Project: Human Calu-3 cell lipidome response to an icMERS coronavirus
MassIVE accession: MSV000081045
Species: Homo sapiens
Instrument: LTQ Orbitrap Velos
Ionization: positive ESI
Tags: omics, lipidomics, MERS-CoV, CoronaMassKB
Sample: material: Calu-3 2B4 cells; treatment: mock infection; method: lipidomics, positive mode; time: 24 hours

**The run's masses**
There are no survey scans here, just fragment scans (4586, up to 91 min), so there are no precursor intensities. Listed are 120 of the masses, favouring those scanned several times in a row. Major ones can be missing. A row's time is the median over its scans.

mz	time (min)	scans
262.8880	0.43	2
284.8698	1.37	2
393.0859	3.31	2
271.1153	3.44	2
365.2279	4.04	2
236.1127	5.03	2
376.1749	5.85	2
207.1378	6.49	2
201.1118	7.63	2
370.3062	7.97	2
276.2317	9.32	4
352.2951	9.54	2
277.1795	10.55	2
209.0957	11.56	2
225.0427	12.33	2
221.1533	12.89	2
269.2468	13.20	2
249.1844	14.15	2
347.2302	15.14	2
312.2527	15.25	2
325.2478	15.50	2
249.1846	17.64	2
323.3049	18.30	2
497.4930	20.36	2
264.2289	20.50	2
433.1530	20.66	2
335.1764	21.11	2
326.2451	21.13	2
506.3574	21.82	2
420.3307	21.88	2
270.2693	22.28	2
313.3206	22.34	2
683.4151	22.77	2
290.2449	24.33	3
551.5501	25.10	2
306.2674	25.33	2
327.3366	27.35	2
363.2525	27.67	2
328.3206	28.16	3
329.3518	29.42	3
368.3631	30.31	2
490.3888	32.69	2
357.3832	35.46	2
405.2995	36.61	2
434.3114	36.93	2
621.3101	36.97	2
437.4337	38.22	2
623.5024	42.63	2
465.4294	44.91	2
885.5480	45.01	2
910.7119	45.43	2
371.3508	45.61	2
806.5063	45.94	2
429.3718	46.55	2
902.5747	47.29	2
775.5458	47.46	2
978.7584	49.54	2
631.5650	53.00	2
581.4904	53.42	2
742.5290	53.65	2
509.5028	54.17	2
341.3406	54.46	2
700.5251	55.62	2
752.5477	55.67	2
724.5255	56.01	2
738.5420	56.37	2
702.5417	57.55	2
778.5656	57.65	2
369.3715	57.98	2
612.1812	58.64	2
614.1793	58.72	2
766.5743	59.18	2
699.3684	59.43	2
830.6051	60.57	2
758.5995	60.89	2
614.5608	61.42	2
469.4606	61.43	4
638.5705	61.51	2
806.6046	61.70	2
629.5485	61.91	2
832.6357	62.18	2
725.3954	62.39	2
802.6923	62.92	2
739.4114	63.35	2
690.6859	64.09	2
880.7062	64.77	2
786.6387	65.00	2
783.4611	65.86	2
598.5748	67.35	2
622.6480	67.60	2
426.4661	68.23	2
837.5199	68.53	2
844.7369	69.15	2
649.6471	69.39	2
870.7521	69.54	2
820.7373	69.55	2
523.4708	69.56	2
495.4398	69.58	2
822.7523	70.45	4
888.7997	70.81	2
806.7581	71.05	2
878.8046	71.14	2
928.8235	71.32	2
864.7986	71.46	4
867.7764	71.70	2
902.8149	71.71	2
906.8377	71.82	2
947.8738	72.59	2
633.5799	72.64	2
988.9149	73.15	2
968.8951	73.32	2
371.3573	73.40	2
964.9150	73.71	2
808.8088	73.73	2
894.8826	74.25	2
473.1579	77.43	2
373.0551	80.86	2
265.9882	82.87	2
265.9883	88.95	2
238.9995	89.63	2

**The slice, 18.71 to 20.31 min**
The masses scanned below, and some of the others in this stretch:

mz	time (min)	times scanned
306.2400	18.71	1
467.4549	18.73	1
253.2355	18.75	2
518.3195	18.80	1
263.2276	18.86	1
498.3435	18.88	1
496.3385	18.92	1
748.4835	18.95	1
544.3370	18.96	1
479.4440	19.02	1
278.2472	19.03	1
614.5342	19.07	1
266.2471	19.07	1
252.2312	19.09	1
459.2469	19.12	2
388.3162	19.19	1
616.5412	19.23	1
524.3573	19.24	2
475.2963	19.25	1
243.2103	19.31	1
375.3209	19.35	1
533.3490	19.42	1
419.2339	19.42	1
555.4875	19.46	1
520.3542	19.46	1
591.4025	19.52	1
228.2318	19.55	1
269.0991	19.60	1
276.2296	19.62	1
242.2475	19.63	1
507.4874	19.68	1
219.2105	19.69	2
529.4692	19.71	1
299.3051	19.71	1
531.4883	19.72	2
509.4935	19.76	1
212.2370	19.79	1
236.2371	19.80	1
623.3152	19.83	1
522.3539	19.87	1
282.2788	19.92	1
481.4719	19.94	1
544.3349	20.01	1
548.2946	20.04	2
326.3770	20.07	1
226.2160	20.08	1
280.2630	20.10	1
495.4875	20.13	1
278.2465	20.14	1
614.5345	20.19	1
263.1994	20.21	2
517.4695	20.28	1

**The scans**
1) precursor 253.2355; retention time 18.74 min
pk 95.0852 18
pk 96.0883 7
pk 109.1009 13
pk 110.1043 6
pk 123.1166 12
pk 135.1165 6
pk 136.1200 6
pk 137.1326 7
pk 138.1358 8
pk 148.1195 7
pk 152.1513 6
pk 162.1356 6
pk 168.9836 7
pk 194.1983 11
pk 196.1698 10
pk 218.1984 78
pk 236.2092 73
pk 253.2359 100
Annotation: Neutral losses: NH3 to 236.2092, H2O + NH3 to 218.1984.

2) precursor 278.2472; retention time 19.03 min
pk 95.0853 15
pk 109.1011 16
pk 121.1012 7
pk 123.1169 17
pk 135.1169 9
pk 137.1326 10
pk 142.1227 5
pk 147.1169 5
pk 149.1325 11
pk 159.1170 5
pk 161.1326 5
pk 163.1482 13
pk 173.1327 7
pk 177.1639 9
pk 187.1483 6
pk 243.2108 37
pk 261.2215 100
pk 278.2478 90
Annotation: Ion formula C18H32NO+; adduct and structure open.
Annotated peaks:
95.0853 C7H11+
109.1011 C8H13+
121.1012 C9H13+
123.1169 C9H15+
135.1169 C10H15+
137.1326 C10H17+
142.1227 C8H16NO+
147.1169 C11H15+
149.1325 C11H17+
161.1326 C12H17+
163.1482 C12H19+
177.1639 C13H21+
243.2108 C18H27+
261.2215 C18H29O+
278.2478 C18H32NO+ precursor

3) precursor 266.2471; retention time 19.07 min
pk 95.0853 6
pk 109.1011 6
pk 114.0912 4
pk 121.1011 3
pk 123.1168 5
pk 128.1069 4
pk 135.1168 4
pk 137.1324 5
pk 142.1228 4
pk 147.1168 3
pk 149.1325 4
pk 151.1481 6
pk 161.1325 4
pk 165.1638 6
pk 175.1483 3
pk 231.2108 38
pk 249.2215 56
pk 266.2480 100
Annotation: Ion formula C17H32NO+; adduct and structure open.
Annotated peaks:
95.0853 C7H11+
109.1011 C8H13+
114.0912 C6H12NO+
121.1011 C9H13+
123.1168 C9H15+
128.1069 C7H14NO+
135.1168 C10H15+
137.1324 C10H17+
142.1228 C8H16NO+
149.1325 C11H17+
151.1481 C11H19+
165.1638 C12H21+
231.2108 C17H27+
249.2215 C17H29O+
266.2480 C17H32NO+ precursor

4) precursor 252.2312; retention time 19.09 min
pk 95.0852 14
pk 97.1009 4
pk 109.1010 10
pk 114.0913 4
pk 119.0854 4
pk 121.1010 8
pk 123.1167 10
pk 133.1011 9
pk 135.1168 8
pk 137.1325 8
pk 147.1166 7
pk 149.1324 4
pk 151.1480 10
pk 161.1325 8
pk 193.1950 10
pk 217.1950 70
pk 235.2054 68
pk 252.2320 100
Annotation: Ion formula C16H30NO+; adduct and structure open. Class: Fatty Acyls.
Annotated peaks:
95.0852 C7H11+
97.1009 C7H13+
109.1010 C8H13+
114.0913 C6H12NO+
119.0854 C9H11+
121.1010 C9H13+
123.1167 C9H15+
133.1011 C10H13+
135.1168 C10H15+
137.1325 C10H17+
149.1324 C11H17+
151.1480 C11H19+
193.1950 C14H25+
217.1950 C16H25+
235.2054 C16H27O+
252.2320 C16H30NO+ precursor

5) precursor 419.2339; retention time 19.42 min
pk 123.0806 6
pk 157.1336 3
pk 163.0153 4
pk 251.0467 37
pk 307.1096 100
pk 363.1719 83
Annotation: Tentatively CC(C)(C)c1ccc(OP(=O)(O)Oc2ccccc2C(C)(C)C)c(C(C)(C)C)c1 or a related isomer (C24H35O4P, [M+H]+). Class: Organic phosphoric acids and derivatives.
Possible structures for C24H35O4P [M+H]+ (probability):
CC(C)(C)c1ccc(OP(=O)(O)Oc2ccccc2C(C)(C)C)c(C(C)(C)C)c1: 13%
CC(C)(C)c1ccc(OP(=O)(O)Oc2ccc(C(C)(C)C)cc2C(C)(C)C)cc1 (in silico): 5%
not listed: 82%
Annotated peaks:
123.0806 C8H11O+
251.0467 C12H12O4P+
307.1096 C16H20O4P+
363.1719 C20H28O4P+

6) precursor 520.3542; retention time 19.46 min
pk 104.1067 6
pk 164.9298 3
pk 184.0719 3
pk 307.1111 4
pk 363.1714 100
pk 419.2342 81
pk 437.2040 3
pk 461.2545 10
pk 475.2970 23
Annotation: [M+NH4]+ of C30H47O4P; best candidate, uncertain: bis(2,4-ditert-butylphenyl) ethyl phosphate, CCOP(=O)(Oc1ccc(C(C)(C)C)cc1C(C)(C)C)Oc1ccc(C(C)(C)C)cc1C(C)(C)C.
Possible structures for C30H47O4P [M+NH4]+ (probability):
bis(2,4-ditert-butylphenyl) ethyl phosphate, CCOP(=O)(Oc1ccc(C(C)(C)C)cc1C(C)(C)C)Oc1ccc(C(C)(C)C)cc1C(C)(C)C: 63%
not listed: 37%
Annotated peaks:
363.1714 C20H28O4P+
419.2342 C24H36O4P+
475.2970 C28H44O4P+

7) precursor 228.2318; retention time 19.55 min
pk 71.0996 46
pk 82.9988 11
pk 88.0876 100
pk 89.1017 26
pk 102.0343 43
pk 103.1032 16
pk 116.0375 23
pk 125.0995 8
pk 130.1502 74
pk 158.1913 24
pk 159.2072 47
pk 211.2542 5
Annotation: Best ion formula, uncertain: C14H30NO+. Some main peaks are unassigned, so the spectrum may be mixed.

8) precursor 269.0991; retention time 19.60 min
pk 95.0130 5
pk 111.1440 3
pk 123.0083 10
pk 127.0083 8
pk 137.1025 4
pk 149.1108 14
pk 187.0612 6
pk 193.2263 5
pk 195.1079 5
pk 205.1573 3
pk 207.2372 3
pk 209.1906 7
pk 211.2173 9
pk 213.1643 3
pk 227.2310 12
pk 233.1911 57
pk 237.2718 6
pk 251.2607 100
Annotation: Best ion formula, uncertain: C17H17OS+. This scan alone may not settle the call. Some main peaks are unassigned, so the spectrum may be mixed.

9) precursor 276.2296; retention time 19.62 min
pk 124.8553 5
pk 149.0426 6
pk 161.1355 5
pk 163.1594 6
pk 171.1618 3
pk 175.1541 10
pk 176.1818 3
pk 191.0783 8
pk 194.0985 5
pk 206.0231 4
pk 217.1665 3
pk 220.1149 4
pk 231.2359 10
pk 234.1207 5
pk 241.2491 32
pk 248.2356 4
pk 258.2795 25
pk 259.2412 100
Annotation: Ion formula C16H31NNaO+; adduct and structure open. Another ion of the same compound would help confirm this. Some main peaks are unassigned, so the spectrum may be mixed.

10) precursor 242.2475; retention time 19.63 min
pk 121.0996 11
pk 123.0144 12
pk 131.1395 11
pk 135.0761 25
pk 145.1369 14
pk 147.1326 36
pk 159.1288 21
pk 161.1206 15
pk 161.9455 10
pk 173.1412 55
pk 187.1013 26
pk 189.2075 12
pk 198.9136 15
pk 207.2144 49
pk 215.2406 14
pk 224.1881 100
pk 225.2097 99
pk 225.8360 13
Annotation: Best ion formula, uncertain: C15H32NO+. This scan alone may not settle the call. Some main peaks are unassigned, so the spectrum may be mixed.

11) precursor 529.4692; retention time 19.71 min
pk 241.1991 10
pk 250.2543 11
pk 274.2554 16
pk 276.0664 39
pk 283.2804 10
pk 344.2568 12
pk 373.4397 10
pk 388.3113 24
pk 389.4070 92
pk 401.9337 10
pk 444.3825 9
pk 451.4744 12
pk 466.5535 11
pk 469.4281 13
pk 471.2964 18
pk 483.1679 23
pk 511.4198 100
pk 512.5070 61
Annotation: Best ion formula, uncertain: C32H62N2NaO2+. Another ion of the same compound would help confirm this. Some main peaks are unassigned, so the spectrum may be mixed.

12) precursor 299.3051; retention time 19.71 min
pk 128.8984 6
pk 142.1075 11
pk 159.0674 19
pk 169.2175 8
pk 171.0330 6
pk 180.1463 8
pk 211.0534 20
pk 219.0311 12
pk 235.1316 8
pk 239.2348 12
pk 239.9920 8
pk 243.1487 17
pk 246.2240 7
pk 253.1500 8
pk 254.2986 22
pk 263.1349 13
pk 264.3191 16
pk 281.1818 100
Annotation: Best ion formula, uncertain: C18H39N2O+. This scan alone may not settle the call. Some main peaks are unassigned, so the spectrum may be mixed.

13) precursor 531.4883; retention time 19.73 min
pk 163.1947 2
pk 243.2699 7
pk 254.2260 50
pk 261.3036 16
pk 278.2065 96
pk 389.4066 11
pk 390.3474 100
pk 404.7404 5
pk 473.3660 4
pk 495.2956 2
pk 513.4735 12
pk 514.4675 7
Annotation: Best ion formula, uncertain: C34H63N2O2+.

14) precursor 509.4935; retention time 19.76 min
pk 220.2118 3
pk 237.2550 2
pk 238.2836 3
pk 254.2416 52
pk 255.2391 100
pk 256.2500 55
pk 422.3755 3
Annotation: Best ion formula, uncertain: C32H63N2O2+. The selected precursor is its M+2 isotope peak.

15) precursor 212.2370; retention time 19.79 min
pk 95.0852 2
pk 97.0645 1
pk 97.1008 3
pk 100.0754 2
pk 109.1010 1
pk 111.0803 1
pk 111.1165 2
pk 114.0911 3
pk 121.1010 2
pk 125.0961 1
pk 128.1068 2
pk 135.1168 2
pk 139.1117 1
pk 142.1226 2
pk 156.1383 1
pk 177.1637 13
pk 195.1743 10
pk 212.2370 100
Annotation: Small ions: 111.1165 C8H15+, 97.1008 C7H13+.

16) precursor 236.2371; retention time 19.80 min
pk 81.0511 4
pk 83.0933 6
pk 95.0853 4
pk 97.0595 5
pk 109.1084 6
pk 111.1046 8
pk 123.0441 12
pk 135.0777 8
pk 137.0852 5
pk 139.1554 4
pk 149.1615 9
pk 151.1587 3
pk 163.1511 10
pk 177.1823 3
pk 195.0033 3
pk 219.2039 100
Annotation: Best ion formula, uncertain: C16H30N+. This scan alone may not settle the call. Some main peaks are unassigned, so the spectrum may be mixed.

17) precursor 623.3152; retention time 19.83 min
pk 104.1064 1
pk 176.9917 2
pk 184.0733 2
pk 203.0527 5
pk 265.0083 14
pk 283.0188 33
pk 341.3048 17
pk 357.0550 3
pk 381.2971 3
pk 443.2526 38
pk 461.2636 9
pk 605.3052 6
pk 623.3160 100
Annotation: Probably LPI 18:0, C27H53O12P, as [M+Na]+.
Annotated peaks:
176.9917 C3H7NaO5P+
203.0527 C6H12NaO6+
265.0083 C6H11NaO8P+
283.0188 C6H13NaO9P+
341.3048 C21H41O3+
357.0550 C9H19NaO11P+
381.2971 C21H42NaO4+
443.2526 C21H41NaO6P+
461.2636 C21H43NaO7P+
605.3052 C27H51NaO11P+
623.3160 C27H53NaO12P+ precursor

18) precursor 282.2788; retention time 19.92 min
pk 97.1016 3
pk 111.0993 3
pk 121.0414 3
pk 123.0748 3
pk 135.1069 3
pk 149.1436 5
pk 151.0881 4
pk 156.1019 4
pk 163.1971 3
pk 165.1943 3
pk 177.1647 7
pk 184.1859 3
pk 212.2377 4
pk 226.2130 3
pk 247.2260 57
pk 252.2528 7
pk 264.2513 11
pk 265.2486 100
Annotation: Best ion formula, uncertain: C18H36NO+.

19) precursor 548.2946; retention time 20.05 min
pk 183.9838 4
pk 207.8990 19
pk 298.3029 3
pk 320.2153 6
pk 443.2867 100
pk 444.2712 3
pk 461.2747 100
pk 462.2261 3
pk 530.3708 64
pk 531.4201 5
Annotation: Ion formula C24H48NNaO9P+; adduct and structure open. This scan alone may not settle the call.

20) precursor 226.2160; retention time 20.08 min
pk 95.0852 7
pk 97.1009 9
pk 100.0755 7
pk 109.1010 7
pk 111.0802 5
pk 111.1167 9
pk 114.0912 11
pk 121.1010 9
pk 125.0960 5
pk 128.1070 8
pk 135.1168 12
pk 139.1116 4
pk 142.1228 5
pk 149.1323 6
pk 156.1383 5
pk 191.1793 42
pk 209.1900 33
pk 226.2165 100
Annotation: Ion formula C14H28NO+; adduct and structure open. Class: Fatty Acyls.
Annotated peaks:
95.0852 C7H11+
97.1009 C7H13+
100.0755 C5H10NO+
109.1010 C8H13+
111.0802 C7H11O+
111.1167 C8H15+
114.0912 C6H12NO+
121.1010 C9H13+
125.0960 C8H13O+
128.1070 C7H14NO+
139.1116 C9H15O+
142.1228 C8H16NO+
149.1323 C11H17+
156.1383 C9H18NO+
191.1793 C14H23+
209.1900 C14H25O+
226.2165 C14H28NO+ precursor

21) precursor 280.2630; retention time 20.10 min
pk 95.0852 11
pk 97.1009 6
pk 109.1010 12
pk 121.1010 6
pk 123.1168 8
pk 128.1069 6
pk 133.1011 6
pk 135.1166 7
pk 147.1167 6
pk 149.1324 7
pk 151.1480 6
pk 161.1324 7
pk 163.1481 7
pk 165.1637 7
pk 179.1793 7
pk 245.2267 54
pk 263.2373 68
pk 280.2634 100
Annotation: Ion formula C18H34NO+; adduct and structure open. Class: Fatty Acyls.
Annotated peaks:
95.0852 C7H11+
97.1009 C7H13+
109.1010 C8H13+
121.1010 C9H13+
123.1168 C9H15+
128.1069 C7H14NO+
133.1011 C10H13+
135.1166 C10H15+
147.1167 C11H15+
149.1324 C11H17+
151.1480 C11H19+
163.1481 C12H19+
165.1637 C12H21+
179.1793 C13H23+
245.2267 C18H29+
263.2373 C18H31O+
280.2634 C18H34NO+ precursor

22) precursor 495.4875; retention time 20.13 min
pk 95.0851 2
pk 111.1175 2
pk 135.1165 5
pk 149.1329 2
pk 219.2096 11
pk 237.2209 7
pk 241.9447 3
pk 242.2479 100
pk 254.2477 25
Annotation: Best ion formula, uncertain: C31H63N2O2+.
Possible structures for C31H62N2O2 [M+H]+ (probability):
N-[(pentadecanoylamino)methyl]pentadecanamide, CCCCCCCCCCCCCCC(=O)NCNC(=O)CCCCCCCCCCCCCC: 24%
not listed: 76%
Annotated peaks:
135.1165 C10H15+
219.2096 C16H27+
237.2209 C16H29O+
242.2479 C15H32NO+
254.2477 C16H32NO+

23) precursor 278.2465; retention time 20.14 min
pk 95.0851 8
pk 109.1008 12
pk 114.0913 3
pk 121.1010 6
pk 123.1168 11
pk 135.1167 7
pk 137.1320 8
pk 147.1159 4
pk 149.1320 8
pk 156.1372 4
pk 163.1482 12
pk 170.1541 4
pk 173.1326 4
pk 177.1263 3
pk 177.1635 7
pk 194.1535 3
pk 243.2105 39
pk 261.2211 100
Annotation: Neutral losses: NH3 to 261.2211, H2O + NH3 to 243.2105. Ranked ion formulas (unconfirmed): C18H32NO+, score 0.74. If right, neutral C18H31NO, [M+H]+. Under C18H32NO+: assigned ions: 261.2211 C18H29O+, 243.2105 C18H27+, 177.1635 C13H21+, 163.1482 C12H19+, 149.1320 C11H17+, 147.1159 C11H15+, 137.1320 C10H17+, 135.1167 C10H15+, 123.1168 C9H15+, 121.1010 C9H13+, 109.1008 C8H13+, 95.0851 C7H11+.

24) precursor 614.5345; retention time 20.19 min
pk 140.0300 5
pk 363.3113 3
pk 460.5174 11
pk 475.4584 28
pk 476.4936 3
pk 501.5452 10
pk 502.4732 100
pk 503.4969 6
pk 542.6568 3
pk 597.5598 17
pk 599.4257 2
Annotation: Reads as inorganic or metal-containing ion. This scan alone may not settle the call.

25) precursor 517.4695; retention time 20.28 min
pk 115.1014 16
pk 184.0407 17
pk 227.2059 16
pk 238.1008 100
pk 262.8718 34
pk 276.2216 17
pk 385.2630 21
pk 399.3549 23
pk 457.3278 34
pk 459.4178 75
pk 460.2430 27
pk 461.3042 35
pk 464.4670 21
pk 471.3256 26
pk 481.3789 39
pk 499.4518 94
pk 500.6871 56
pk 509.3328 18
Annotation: Best ion formula, uncertain: C31H62N2NaO2+. Another ion of the same compound would help confirm this. Some main peaks are unassigned, so the spectrum may be mixed.

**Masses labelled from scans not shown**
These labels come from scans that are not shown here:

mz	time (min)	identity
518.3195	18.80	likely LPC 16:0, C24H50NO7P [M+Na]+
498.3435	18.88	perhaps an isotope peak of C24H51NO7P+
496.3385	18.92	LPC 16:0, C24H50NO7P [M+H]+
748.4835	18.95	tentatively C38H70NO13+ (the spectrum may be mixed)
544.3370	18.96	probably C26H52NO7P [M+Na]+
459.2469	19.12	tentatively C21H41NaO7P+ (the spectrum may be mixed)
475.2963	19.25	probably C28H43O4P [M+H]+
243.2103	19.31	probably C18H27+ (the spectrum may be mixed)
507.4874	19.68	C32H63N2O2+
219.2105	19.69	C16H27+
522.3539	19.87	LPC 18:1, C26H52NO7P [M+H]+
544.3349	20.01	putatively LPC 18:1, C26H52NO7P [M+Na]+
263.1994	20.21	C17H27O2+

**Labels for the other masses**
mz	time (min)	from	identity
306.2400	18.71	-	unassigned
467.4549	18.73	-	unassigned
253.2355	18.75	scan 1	unassigned
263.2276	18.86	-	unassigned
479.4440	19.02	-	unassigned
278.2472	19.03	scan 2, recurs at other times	C18H32NO+ (perhaps background, or a peak's tail)
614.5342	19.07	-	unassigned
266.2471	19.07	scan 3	C17H32NO+
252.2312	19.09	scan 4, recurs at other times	C16H30NO+ (perhaps background, or a peak's tail)
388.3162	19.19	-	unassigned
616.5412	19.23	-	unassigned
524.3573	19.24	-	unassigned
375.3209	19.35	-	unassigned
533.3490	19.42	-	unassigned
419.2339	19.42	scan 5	tentatively CC(C)(C)c1ccc(OP(=O)(O)Oc2ccccc2C(C)(C)C)c(C(C)(C)C)c1 or an isomer, C24H35O4P [M+H]+, usually a lab contaminant
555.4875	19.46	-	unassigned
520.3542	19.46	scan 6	tentatively bis(2,4-ditert-butylphenyl) ethyl phosphate, C30H47O4P [M+NH4]+, usually a lab contaminant
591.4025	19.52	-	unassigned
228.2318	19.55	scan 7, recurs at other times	tentatively C14H30NO+ (the spectrum may be mixed) (perhaps background, or a peak's tail)
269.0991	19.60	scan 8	tentatively C17H17OS+ (the spectrum may be mixed)
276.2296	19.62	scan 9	probably C16H31NNaO+ (the spectrum may be mixed)
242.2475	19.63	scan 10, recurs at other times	tentatively C15H32NO+ (the spectrum may be mixed) (perhaps background, or a peak's tail)
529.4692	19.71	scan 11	tentatively C32H62N2NaO2+ (the spectrum may be mixed)
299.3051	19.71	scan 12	tentatively C18H39N2O+ (the spectrum may be mixed)
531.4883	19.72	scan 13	tentatively C34H63N2O2+
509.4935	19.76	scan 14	perhaps an isotope peak of C32H63N2O2+
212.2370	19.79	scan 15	unassigned
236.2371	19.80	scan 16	tentatively C16H30N+ (the spectrum may be mixed)
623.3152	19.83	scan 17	likely LPI 18:0, C27H53O12P [M+Na]+
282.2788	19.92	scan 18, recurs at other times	tentatively C18H36NO+ (perhaps background, or a peak's tail)
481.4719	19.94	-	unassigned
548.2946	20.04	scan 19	probably C24H48NNaO9P+
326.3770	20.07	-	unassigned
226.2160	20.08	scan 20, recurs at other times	C14H28NO+ (perhaps background, or a peak's tail)
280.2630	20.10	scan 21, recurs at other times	C18H34NO+ (perhaps background, or a peak's tail)
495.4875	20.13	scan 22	tentatively C31H63N2O2+
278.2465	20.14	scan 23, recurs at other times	unassigned (perhaps background, or a peak's tail)
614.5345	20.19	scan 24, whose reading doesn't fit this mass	unassigned
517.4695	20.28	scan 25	tentatively C31H62N2NaO2+ (the spectrum may be mixed)